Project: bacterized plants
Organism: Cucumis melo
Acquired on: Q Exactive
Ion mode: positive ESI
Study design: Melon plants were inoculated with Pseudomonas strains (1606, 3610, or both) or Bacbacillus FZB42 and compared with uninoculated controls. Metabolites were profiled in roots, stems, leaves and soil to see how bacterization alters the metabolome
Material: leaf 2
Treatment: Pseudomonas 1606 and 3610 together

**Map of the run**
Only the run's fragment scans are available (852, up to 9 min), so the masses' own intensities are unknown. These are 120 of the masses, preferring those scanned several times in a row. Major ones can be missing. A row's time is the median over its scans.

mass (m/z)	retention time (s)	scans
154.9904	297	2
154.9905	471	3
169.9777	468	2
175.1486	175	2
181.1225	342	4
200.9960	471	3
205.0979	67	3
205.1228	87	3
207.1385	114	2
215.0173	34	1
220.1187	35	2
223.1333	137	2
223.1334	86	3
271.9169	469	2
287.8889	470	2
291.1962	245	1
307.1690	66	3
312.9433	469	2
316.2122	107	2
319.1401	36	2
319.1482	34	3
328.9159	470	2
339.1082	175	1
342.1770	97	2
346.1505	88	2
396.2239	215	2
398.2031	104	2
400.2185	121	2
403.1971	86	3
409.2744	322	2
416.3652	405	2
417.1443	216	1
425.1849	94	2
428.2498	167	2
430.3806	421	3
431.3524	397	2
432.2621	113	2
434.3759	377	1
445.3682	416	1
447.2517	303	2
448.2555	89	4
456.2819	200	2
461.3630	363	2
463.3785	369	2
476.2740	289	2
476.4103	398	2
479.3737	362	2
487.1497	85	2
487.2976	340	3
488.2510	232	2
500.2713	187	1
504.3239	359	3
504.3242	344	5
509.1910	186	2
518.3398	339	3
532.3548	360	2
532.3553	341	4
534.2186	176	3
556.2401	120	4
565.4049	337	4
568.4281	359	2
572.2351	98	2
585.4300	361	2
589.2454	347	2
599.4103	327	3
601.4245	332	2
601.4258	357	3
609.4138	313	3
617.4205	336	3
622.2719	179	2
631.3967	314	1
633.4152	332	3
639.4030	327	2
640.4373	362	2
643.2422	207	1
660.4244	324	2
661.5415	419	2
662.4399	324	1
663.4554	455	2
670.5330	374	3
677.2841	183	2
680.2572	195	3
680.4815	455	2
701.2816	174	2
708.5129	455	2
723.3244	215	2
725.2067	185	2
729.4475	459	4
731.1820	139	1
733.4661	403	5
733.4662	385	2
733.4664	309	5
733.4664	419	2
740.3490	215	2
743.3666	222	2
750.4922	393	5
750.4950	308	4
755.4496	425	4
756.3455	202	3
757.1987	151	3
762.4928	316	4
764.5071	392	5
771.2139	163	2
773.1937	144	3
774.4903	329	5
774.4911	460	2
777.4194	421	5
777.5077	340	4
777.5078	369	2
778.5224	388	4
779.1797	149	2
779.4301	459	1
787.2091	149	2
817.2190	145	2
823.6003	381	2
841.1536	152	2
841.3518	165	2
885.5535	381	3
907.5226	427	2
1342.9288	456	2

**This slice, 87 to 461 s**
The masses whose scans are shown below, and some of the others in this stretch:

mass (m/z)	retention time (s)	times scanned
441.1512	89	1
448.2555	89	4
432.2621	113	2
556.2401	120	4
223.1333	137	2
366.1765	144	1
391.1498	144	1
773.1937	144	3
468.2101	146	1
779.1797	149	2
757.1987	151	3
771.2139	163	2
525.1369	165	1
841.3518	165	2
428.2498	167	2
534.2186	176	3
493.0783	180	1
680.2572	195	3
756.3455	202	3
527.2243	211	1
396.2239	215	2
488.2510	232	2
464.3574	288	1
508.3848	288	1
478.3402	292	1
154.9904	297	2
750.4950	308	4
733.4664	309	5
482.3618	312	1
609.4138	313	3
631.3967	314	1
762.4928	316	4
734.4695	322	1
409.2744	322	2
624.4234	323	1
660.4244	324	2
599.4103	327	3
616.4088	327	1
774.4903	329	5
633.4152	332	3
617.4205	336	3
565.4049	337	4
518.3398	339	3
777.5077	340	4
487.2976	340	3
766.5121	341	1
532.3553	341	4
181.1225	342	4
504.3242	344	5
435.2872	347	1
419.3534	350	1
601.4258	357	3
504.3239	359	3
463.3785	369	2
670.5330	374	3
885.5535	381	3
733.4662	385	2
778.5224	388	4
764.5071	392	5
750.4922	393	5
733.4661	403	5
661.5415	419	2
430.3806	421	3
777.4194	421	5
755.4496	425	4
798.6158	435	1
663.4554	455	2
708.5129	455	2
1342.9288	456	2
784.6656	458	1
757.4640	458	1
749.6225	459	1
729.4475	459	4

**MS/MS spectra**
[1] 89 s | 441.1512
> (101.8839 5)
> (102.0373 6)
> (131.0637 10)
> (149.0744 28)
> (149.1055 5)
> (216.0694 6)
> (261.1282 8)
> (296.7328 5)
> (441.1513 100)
Tentative formulas, best first: C20H29N2O5S2+ 0.12.

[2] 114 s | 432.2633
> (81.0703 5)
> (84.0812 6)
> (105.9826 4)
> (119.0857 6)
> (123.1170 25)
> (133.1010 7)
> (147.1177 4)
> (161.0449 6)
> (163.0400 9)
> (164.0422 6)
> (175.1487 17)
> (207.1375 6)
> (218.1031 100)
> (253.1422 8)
Fragments with one fitting formula: 161.0449 C6H9O5+, 133.1010 C10H13+, 123.1170 C9H15+, 119.0857 C9H11+, 84.0812 C5H10N+, 81.0703 C6H9+.

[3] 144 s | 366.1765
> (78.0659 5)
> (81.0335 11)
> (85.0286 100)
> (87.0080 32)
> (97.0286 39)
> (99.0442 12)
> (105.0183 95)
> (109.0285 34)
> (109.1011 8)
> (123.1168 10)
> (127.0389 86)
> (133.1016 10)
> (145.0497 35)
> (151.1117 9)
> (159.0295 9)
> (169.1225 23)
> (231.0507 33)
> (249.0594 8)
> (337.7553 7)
[M+NH4]+ of C15H24O9; a weak lead is CCC=CCCOC1OC(COC(=O)CC(=O)O)C(O)C(O)C1O or something close to it.
Peaks: 81.0335: C5H5O+; 85.0286: C4H5O2+; 87.0080: C3H3O3+; 97.0286: C5H5O2+; 99.0442: C5H7O2+; 105.0183: C3H5O4+; 109.0285: C6H5O2+; 109.1011: C8H13+; 123.1168: C9H15+; 127.0389: C6H7O3+; 133.1016: C10H13+; 145.0497: C6H9O4+; 151.1117: C10H15O+; 159.0295: C6H7O5+; 169.1225: C10H17O2+
Ranked candidates for C15H24O9 [M+NH4]+: CCC=CCCOC1OC(COC(=O)CC(=O)O)C(O)C(O)C1O, p=43%; other, p=57%

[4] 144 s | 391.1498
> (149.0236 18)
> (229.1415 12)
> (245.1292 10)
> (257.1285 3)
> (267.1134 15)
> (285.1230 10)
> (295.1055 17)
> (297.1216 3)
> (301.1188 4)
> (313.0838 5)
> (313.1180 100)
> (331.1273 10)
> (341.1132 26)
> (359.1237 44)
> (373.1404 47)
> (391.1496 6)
C19H23N2O7+; most likely C19H22N2O7 as [M+H]+. No structure assigned.
Peaks: 149.0236: C8H5O3+; 245.1292: C14H17N2O2+; 267.1134: C16H15N2O2+; 285.1230: C16H17N2O3+; 295.1055: C14H17NO6+•; 313.1180: C17H17N2O4+; 341.1132: C18H17N2O5+; 359.1237: C18H19N2O6+; 373.1404: C19H21N2O6+; 391.1496: C19H23N2O7+ (precursor)
Ranked candidates for C19H22N2O7 [M+H]+: Cc1c(C=O)[nH]c(Cc2[nH]c(C(=O)O)c(C)c2CCC(=O)O)c1CCC(=O)O, p=16%; other, p=84%

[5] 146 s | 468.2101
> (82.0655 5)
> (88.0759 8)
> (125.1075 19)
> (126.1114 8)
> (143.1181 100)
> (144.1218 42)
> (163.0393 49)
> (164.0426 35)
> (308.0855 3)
Fragments with one fitting formula: 143.1181 C7H15N2O+, 125.1075 C7H13N2+, 88.0759 C4H10NO+, 82.0655 C5H8N+.

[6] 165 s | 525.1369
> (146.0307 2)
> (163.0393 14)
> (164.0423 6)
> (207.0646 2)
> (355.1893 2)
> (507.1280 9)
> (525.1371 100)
Best ion formula, uncertain: C25H26NaO11+. Another ion of the same compound would help confirm this.
Peaks: 163.0393: C9H7O3+; 207.0646: C11H11O4+; 507.1280: C25H24NaO10+; 525.1371: C25H26NaO11+ (precursor)

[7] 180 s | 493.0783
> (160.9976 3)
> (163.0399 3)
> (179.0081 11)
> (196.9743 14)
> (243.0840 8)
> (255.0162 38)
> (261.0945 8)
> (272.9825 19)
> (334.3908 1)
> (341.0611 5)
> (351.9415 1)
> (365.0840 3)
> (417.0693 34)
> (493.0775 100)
Tentative formulas, best first: C23H19ClN2NaO7+ 0.09.

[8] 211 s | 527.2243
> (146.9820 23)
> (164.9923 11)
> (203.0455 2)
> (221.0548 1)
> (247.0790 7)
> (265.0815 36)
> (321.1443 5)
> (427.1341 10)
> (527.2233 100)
Tentative formulas, best first: C20H41NaO12P+ 0.23.

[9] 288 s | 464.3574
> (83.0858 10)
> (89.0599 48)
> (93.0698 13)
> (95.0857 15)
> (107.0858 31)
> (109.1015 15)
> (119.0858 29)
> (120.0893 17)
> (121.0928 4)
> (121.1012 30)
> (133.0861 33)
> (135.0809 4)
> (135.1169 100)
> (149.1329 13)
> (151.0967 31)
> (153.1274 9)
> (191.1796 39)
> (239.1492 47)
Fragments with one fitting formula: 153.1274 C10H17O+, 151.0967 C6H15O4+, 149.1329 C11H17+, 135.1169 C10H15+, 133.0861 C6H13O3+, 121.1012 C9H13+, 119.0858 C9H11+, 109.1015 C8H13+, 107.0858 C8H11+, 95.0857 C7H11+, 93.0698 C7H9+, 89.0599 C4H9O2+, 83.0858 C6H11+. Often a marker: 133.0861 (polyethylene glycol unit), 89.0599 (polyethylene glycol unit); isomers are possible. Tentative formulas, best first: C24H50NO7+ 0.31.

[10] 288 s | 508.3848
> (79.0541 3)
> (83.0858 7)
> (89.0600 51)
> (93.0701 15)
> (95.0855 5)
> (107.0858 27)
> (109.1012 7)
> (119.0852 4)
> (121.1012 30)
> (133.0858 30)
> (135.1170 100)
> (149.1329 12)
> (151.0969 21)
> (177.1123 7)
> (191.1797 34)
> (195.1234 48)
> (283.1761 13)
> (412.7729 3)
C26H54NO8+; most likely C26H50O8 as [M+NH4]+. No structure assigned.
Peaks: 83.0858: C6H11+; 89.0600: C4H9O2+; 93.0701: C7H9+; 95.0855: C7H11+; 107.0858: C8H11+; 109.1012: C8H13+; 121.1012: C9H13+; 133.0858: C6H13O3+; 135.1170: C10H15+; 149.1329: C11H17+; 151.0969: C6H15O4+; 177.1123: C8H17O4+; 191.1797: C14H23+; 195.1234: C8H19O5+; 283.1761: C12H27O7+

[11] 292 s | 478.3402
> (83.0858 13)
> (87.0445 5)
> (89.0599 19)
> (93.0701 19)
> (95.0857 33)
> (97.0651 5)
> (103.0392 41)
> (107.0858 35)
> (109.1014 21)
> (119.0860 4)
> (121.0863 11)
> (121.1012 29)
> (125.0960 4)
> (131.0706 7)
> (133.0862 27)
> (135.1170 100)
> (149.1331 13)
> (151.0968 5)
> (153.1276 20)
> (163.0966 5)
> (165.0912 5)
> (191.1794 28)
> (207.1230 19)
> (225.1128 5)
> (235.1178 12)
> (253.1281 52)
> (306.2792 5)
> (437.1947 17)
Fragments with one fitting formula: 153.1276 C10H17O+, 149.1331 C11H17+, 135.1170 C10H15+, 133.0862 C6H13O3+, 131.0706 C6H11O3+, 121.1012 C9H13+, 121.0863 C5H13O3+, 109.1014 C8H13+, 107.0858 C8H11+, 103.0392 C4H7O3+, 95.0857 C7H11+, 93.0701 C7H9+, 89.0599 C4H9O2+, 87.0445 C4H7O2+, 83.0858 C6H11+. Often a marker: 133.0862 (polyethylene glycol unit), 89.0599 (polyethylene glycol unit); isomers are possible. Tentative formulas, best first: C24H48NO8+ 0.31.

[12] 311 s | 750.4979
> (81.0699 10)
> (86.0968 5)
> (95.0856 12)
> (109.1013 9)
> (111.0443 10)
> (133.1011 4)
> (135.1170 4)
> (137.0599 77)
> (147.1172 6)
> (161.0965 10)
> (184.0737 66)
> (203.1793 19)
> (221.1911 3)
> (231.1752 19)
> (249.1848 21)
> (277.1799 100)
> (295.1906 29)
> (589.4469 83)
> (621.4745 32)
Fragments with one fitting formula: 147.1172 C11H15+, 111.0443 C6H7O2+, 109.1013 C8H13+, 95.0856 C7H11+, 86.0968 C5H12N+, 81.0699 C6H9+.

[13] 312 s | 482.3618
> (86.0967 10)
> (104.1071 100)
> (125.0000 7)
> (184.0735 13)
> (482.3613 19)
Probably LPC O-16:0, C24H52NO6P, as [M+H]+.
Peaks: 86.0967: C5H12N+; 104.1071: C5H14NO+; 125.0000: C2H6O4P+; 184.0735: C5H15NO4P+; 482.3613: C24H53NO6P+ (precursor)

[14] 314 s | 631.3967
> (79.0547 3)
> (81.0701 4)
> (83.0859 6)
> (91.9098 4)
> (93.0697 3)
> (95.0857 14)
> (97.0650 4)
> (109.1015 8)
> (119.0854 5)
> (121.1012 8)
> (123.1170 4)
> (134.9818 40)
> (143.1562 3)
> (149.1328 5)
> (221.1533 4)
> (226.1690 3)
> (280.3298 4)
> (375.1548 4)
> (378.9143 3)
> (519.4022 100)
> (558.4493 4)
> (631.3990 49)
Best ion formula, uncertain: C31H61NaO9P+.
Peaks: 81.0701: C6H9+; 83.0859: C6H11+; 95.0857: C7H11+; 109.1015: C8H13+; 119.0854: C9H11+; 121.1012: C9H13+; 134.9818: CH5NaO4P+; 149.1328: C11H17+; 221.1533: C14H21O2+; 519.4022: C30H56NaO5+; 631.3990: C31H61NaO9P+ (precursor)

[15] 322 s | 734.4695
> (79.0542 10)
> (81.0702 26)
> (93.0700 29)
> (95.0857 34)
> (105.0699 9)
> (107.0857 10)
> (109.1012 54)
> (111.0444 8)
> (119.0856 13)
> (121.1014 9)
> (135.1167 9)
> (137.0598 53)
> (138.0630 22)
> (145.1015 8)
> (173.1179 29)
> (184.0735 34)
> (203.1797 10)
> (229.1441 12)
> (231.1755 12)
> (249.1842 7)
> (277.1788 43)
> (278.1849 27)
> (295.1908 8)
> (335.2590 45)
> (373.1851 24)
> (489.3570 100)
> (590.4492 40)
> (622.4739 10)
Fragments with one fitting formula: 173.1179 C9H17O3+, 145.1015 C11H13+, 135.1167 C10H15+, 121.1014 C9H13+, 119.0856 C9H11+, 111.0444 C6H7O2+, 109.1012 C8H13+, 107.0857 C8H11+, 105.0699 C8H9+, 95.0857 C7H11+, 93.0700 C7H9+, 81.0702 C6H9+, 79.0542 C6H7+.

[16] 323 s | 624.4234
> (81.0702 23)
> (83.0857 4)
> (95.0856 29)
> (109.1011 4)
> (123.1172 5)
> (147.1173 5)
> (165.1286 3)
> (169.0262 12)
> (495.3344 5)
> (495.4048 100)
Best ion formula, uncertain: C31H63NO9P+.
Peaks: 81.0702: C6H9+; 83.0857: C6H11+; 95.0856: C7H11+; 109.1011: C8H13+; 123.1172: C9H15+; 147.1173: C11H15+; 169.0262: C4H10O5P+; 495.4048: C30H55O5+

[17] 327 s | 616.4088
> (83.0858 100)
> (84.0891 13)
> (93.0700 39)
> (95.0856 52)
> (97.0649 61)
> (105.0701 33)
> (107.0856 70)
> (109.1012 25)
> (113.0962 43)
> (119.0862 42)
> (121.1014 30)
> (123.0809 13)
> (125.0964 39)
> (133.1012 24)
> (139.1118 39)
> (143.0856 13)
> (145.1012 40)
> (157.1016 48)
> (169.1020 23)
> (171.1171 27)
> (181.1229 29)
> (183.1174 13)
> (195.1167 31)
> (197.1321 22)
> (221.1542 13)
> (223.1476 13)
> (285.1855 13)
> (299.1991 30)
Fragments with one fitting formula: 171.1171 C13H15+, 169.1020 C13H13+, 157.1016 C12H13+, 145.1012 C11H13+, 143.0856 C11H11+, 139.1118 C9H15O+, 133.1012 C10H13+, 125.0964 C8H13O+, 123.0809 C8H11O+, 121.1014 C9H13+, 119.0862 C9H11+, 113.0962 C7H13O+, 109.1012 C8H13+, 107.0856 C8H11+, 105.0701 C8H9+, 97.0649 C6H9O+, 95.0856 C7H11+, 93.0700 C7H9+, 83.0858 C6H11+. Tentative formulas, best first: C32H58NO10+ 0.08.

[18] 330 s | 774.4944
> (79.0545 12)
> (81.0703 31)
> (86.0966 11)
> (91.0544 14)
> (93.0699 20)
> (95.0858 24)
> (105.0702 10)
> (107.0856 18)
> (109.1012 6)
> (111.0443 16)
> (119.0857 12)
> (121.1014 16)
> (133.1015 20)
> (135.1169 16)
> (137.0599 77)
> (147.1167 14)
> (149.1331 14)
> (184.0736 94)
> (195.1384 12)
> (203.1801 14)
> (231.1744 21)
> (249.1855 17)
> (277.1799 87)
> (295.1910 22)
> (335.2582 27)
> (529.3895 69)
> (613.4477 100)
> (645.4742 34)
Fragments with one fitting formula: 149.1331 C11H17+, 147.1167 C11H15+, 135.1169 C10H15+, 133.1015 C10H13+, 121.1014 C9H13+, 119.0857 C9H11+, 111.0443 C6H7O2+, 109.1012 C8H13+, 107.0856 C8H11+, 105.0702 C8H9+, 95.0858 C7H11+, 93.0699 C7H9+, 91.0544 C7H7+, 86.0966 C5H12N+, 81.0703 C6H9+, 79.0545 C6H7+.

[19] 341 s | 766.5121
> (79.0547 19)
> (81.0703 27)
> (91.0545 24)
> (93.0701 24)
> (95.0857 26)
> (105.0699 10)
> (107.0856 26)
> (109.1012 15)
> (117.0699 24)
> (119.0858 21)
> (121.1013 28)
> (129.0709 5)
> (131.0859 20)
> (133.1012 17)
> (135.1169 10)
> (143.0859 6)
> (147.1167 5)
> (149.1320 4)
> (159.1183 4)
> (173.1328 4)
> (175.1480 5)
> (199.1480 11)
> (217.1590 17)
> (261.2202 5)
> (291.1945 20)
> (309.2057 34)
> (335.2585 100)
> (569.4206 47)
Best ion formula, uncertain: C42H72NO11+.
Peaks: 79.0547: C6H7+; 81.0703: C6H9+; 91.0545: C7H7+; 93.0701: C7H9+; 95.0857: C7H11+; 105.0699: C8H9+; 107.0856: C8H11+; 109.1012: C8H13+; 117.0699: C9H9+; 119.0858: C9H11+; 121.1013: C9H13+; 129.0709: C10H9+; 131.0859: C10H11+; 133.1012: C10H13+; 135.1169: C10H15+; 143.0859: C11H11+; 147.1167: C11H15+; 149.1320: C11H17+; 173.1328: C13H17+; 175.1480: C13H19+; 199.1480: C15H19+; 217.1590: C15H21O+; 309.2057: C18H29O4+; 335.2585: C21H35O3+; 569.4206: C36H57O5+

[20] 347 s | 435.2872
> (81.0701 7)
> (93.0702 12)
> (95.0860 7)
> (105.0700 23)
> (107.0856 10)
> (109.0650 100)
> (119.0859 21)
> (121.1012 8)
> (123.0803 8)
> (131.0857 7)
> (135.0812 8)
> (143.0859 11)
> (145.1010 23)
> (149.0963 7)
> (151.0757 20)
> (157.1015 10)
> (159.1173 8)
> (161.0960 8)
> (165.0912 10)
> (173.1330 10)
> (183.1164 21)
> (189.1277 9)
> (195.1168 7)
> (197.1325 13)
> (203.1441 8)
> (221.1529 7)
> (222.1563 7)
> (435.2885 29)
Fragments with one fitting formula: 173.1330 C13H17+, 159.1173 C12H15+, 157.1015 C12H13+, 149.0963 C10H13O+, 145.1010 C11H13+, 143.0859 C11H11+, 135.0812 C9H11O+, 131.0857 C10H11+, 123.0803 C8H11O+, 121.1012 C9H13+, 119.0859 C9H11+, 109.0650 C7H9O+, 107.0856 C8H11+, 105.0700 C8H9+, 95.0860 C7H11+, 93.0702 C7H9+, 81.0701 C6H9+. Tentative formulas, best first: C22H44O6P+ 0.47; C24H39N2O5+ 0.31. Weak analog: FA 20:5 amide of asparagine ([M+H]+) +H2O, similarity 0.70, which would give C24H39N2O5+.

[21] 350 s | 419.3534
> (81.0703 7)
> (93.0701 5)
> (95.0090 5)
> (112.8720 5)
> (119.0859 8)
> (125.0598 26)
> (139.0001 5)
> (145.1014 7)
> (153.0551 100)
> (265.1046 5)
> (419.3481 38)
C27H47O3+; most likely C27H46O3 as [M+H]+. No structure assigned. Class: Prenol lipids.
Peaks: 81.0703: C6H9+; 93.0701: C7H9+; 119.0859: C9H11+; 125.0598: C7H9O2+; 145.1014: C11H13+; 153.0551: C8H9O3+; 419.3481: C27H47O3+ (precursor)
Ranked candidates for C27H46O3 [M+H]+: cholest-5-ene-3beta,7alpha,26-triol, CC(CO)CCCC(C)C1CCC2C3C(O)C=C4CC(O)CCC4(C)C3CCC12C, p=14%; other, p=86%

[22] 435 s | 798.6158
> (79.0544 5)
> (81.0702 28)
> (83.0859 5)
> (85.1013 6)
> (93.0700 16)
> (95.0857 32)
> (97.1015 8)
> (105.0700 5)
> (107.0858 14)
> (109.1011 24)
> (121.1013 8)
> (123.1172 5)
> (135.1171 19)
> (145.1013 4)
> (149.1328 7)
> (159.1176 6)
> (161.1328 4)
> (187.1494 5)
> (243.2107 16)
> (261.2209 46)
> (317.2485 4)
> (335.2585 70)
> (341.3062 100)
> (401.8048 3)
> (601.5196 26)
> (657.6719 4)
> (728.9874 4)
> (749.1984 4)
Fragments with one fitting formula: 159.1176 C12H15+, 149.1328 C11H17+, 135.1171 C10H15+, 123.1172 C9H15+, 121.1013 C9H13+, 109.1011 C8H13+, 107.0858 C8H11+, 105.0700 C8H9+, 97.1015 C7H13+, 95.0857 C7H11+, 93.0700 C7H9+, 85.1013 C6H13+, 81.0702 C6H9+, 79.0544 C6H7+.

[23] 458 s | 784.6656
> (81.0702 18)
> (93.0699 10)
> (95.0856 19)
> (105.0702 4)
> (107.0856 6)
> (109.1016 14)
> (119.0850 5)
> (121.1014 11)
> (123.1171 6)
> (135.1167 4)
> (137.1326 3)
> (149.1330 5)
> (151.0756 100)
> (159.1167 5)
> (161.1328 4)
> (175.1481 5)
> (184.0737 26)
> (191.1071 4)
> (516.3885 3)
Fragments with one fitting formula: 159.1167 C12H15+, 123.1171 C9H15+, 121.1014 C9H13+, 119.0850 C9H11+, 109.1016 C8H13+, 107.0856 C8H11+, 95.0856 C7H11+, 93.0699 C7H9+, 81.0702 C6H9+.

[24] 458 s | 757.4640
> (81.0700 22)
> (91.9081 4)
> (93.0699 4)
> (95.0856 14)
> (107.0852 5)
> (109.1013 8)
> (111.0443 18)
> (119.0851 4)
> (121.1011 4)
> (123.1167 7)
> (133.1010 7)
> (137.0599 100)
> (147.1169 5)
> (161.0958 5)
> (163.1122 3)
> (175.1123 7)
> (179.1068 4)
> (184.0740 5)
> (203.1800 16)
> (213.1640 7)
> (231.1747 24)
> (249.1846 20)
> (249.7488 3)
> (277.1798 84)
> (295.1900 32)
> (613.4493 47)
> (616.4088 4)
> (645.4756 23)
Fragments with one fitting formula: 133.1010 C10H13+, 123.1167 C9H15+, 111.0443 C6H7O2+, 109.1013 C8H13+, 95.0856 C7H11+, 81.0700 C6H9+. Tentative formulas, best first: C42H65N2O10+ 0.14.

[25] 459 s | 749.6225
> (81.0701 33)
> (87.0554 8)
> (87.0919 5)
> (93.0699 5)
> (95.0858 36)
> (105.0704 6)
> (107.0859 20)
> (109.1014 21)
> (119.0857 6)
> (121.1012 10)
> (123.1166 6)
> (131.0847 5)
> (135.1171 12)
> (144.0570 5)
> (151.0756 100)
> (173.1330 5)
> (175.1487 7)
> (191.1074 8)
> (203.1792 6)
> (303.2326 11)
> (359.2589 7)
Best ion formula, uncertain: C53H81O2+. Class: Prenol lipids. A better scan would help confirm this.
Peaks: 81.0701: C6H9+; 93.0699: C7H9+; 95.0858: C7H11+; 105.0704: C8H9+; 107.0859: C8H11+; 109.1014: C8H13+; 119.0857: C9H11+; 121.1012: C9H13+; 123.1166: C9H15+; 135.1171: C10H15+; 151.0756: C9H11O2+; 173.1330: C13H17+; 175.1487: C13H19+; 191.1074: C12H15O2+; 203.1792: C15H23+; 303.2326: C20H31O2+
Ranked candidates for C53H80O2 [M+H]+: Plastoquinone, CC(C)=CCCC(C)=CCCC(C)=CCCC(C)=CCCC(C)=CCCC(C)=CCCC(C)=CCCC(C)=CCCC(C)=CCC1=CC(=O)C(C)=C(C)C1=O, p=15%; CC(C)=CCCC(C)=CCCC(C)=CCCC(C)=CCCC(C)=CCCC=C(C)CCC(C)=CCCC(C)=CCCC(C)=CCC1=CC(=O)C(C)=C(C)C1=O, p=3%; other, p=82%

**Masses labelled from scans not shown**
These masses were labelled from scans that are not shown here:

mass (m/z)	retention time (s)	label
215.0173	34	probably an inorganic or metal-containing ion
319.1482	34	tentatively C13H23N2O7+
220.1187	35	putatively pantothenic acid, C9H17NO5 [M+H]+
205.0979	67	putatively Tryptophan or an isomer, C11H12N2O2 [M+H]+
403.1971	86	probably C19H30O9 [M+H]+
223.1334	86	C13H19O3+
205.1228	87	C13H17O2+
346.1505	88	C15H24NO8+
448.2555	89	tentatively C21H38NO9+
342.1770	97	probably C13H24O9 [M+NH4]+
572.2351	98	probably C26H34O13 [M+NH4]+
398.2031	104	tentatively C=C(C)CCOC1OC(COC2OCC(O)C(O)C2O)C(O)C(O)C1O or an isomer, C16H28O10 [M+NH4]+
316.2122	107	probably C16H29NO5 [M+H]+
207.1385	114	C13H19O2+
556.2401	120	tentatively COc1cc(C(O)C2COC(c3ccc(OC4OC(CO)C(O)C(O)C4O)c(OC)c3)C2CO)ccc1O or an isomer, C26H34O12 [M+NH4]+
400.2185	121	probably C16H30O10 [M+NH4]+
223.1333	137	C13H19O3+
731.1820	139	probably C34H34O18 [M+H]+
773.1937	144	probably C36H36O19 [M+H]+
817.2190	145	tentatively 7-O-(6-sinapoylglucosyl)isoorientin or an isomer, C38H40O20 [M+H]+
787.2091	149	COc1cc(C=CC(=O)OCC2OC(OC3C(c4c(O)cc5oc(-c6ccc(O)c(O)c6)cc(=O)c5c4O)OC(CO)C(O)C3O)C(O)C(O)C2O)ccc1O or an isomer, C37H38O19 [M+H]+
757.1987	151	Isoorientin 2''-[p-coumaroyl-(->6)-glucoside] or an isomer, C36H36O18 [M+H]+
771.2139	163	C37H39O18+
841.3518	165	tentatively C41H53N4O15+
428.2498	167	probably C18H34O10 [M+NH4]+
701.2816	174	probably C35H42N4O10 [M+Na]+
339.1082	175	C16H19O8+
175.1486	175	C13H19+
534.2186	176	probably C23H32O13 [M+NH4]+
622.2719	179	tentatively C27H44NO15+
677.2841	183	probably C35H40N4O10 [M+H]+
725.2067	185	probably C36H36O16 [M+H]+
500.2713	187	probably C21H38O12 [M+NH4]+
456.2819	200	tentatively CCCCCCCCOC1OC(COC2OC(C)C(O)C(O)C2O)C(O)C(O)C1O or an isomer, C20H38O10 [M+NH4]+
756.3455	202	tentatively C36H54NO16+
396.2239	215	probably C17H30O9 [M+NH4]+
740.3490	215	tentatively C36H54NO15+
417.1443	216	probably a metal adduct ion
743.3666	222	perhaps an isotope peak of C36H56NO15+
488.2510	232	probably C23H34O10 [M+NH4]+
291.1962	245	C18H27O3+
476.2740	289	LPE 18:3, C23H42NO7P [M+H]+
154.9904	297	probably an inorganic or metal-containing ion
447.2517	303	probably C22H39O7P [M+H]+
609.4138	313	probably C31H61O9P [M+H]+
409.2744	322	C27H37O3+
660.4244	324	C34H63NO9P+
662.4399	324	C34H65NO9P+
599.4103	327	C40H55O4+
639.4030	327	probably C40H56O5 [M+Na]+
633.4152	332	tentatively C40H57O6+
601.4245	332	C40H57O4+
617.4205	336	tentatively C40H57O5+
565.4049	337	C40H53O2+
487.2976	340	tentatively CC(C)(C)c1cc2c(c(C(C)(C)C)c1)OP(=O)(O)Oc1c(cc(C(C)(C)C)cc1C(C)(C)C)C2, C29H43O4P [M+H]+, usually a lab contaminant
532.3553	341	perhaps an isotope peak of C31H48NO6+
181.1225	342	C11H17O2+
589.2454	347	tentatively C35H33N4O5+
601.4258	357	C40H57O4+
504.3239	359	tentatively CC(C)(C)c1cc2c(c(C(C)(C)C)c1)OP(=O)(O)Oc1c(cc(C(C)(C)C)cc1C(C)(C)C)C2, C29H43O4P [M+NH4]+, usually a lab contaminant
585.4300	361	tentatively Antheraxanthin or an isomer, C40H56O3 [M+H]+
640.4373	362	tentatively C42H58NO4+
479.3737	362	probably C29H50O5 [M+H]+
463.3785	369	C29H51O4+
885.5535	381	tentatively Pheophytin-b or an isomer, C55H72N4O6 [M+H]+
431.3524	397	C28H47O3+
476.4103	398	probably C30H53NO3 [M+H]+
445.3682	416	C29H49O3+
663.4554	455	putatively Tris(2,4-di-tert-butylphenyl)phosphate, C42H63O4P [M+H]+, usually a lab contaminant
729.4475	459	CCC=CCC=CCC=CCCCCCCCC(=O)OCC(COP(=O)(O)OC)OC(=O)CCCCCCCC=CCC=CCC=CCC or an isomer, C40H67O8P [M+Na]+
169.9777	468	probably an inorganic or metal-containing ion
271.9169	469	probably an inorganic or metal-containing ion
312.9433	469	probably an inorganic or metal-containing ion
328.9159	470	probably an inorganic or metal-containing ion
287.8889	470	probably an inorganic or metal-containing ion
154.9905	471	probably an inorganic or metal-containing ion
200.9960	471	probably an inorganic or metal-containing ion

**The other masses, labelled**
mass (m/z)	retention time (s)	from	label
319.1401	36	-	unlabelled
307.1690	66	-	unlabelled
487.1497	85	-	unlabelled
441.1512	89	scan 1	unlabelled
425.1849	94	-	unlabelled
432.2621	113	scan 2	unlabelled
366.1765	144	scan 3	tentatively CCC=CCCOC1OC(COC(=O)CC(=O)O)C(O)C(O)C1O or an isomer, C15H24O9 [M+NH4]+
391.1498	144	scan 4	probably C19H22N2O7 [M+H]+
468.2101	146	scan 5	unlabelled
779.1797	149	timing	probably [M+Na]+ of the molecule that gives 757.1987 (C36H36O18)
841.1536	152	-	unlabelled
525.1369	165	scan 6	tentatively C25H26NaO11+
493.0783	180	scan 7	unlabelled
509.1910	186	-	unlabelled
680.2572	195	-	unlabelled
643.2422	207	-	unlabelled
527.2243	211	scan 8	unlabelled
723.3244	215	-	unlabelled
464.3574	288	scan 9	unlabelled
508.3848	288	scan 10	probably C26H50O8 [M+NH4]+
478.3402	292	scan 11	unlabelled
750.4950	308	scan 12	unlabelled
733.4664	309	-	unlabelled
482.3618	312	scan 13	likely LPC O-16:0, C24H52NO6P [M+H]+
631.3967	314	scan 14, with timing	probably [M+Na]+ of the molecule that gives 609.4138 (C31H61O9P)
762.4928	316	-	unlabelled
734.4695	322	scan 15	unlabelled
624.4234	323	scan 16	tentatively C31H63NO9P+
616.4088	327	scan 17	unlabelled
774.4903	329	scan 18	unlabelled
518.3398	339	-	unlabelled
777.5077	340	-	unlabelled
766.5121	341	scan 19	tentatively C42H72NO11+
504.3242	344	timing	probably [M+NH4]+ of the molecule that gives 487.2976 (C29H43O4P), usually a lab contaminant
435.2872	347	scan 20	unlabelled
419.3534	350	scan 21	probably C27H46O3 [M+H]+
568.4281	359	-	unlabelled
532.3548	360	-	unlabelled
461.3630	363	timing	probably [M+H-H2O]+ of the molecule that gives 479.3737 (C29H50O5)
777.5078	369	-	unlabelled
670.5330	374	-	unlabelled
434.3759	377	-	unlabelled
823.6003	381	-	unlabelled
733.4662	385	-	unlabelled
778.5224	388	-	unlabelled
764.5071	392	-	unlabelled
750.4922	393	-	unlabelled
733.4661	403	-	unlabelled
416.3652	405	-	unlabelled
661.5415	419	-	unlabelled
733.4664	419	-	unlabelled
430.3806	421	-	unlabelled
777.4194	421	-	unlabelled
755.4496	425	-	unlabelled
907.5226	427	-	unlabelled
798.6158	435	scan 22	unlabelled
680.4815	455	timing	probably [M+NH4]+ of the molecule that gives 663.4554 (putatively Tris(2,4-di-tert-butylphenyl)phosphate), usually a lab contaminant
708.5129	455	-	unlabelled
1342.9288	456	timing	probably [2M+NH4]+ of the molecule that gives 663.4554 (putatively Tris(2,4-di-tert-butylphenyl)phosphate), usually a lab contaminant
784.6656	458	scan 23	unlabelled
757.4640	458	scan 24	unlabelled
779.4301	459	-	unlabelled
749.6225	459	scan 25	tentatively C53H81O2+
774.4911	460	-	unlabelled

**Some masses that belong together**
- At 151 s, 2 masses probably come from one molecule, Isoorientin 2''-[p-coumaroyl-(->6)-glucoside] or an isomer (C36H36O18): 757.1987 [M+H]+ and 779.1797 [M+Na]+.
- At 313 s, 2 masses probably come from one molecule, C31H61O9P: 609.4138 [M+H]+ and 631.3967 [M+Na]+.
- At 340 s, 2 masses probably come from one molecule, tentatively CC(C)(C)c1cc2c(c(C(C)(C)C)c1)OP(=O)(O)Oc1c(cc(C(C)(C)C)cc1C(C)(C)C)C2 (C29H43O4P), usually a lab contaminant: 487.2976 [M+H]+ and 504.3242 [M+NH4]+.
- At 362 s, 2 masses probably come from one molecule, C29H50O5: 479.3737 [M+H]+ and 461.3630 [M+H-H2O]+.
- At 455 s, 3 masses probably come from one molecule, putatively Tris(2,4-di-tert-butylphenyl)phosphate (C42H63O4P), usually a lab contaminant: 663.4554 [M+H]+, 680.4815 [M+NH4]+ and 1342.9288 [2M+NH4]+.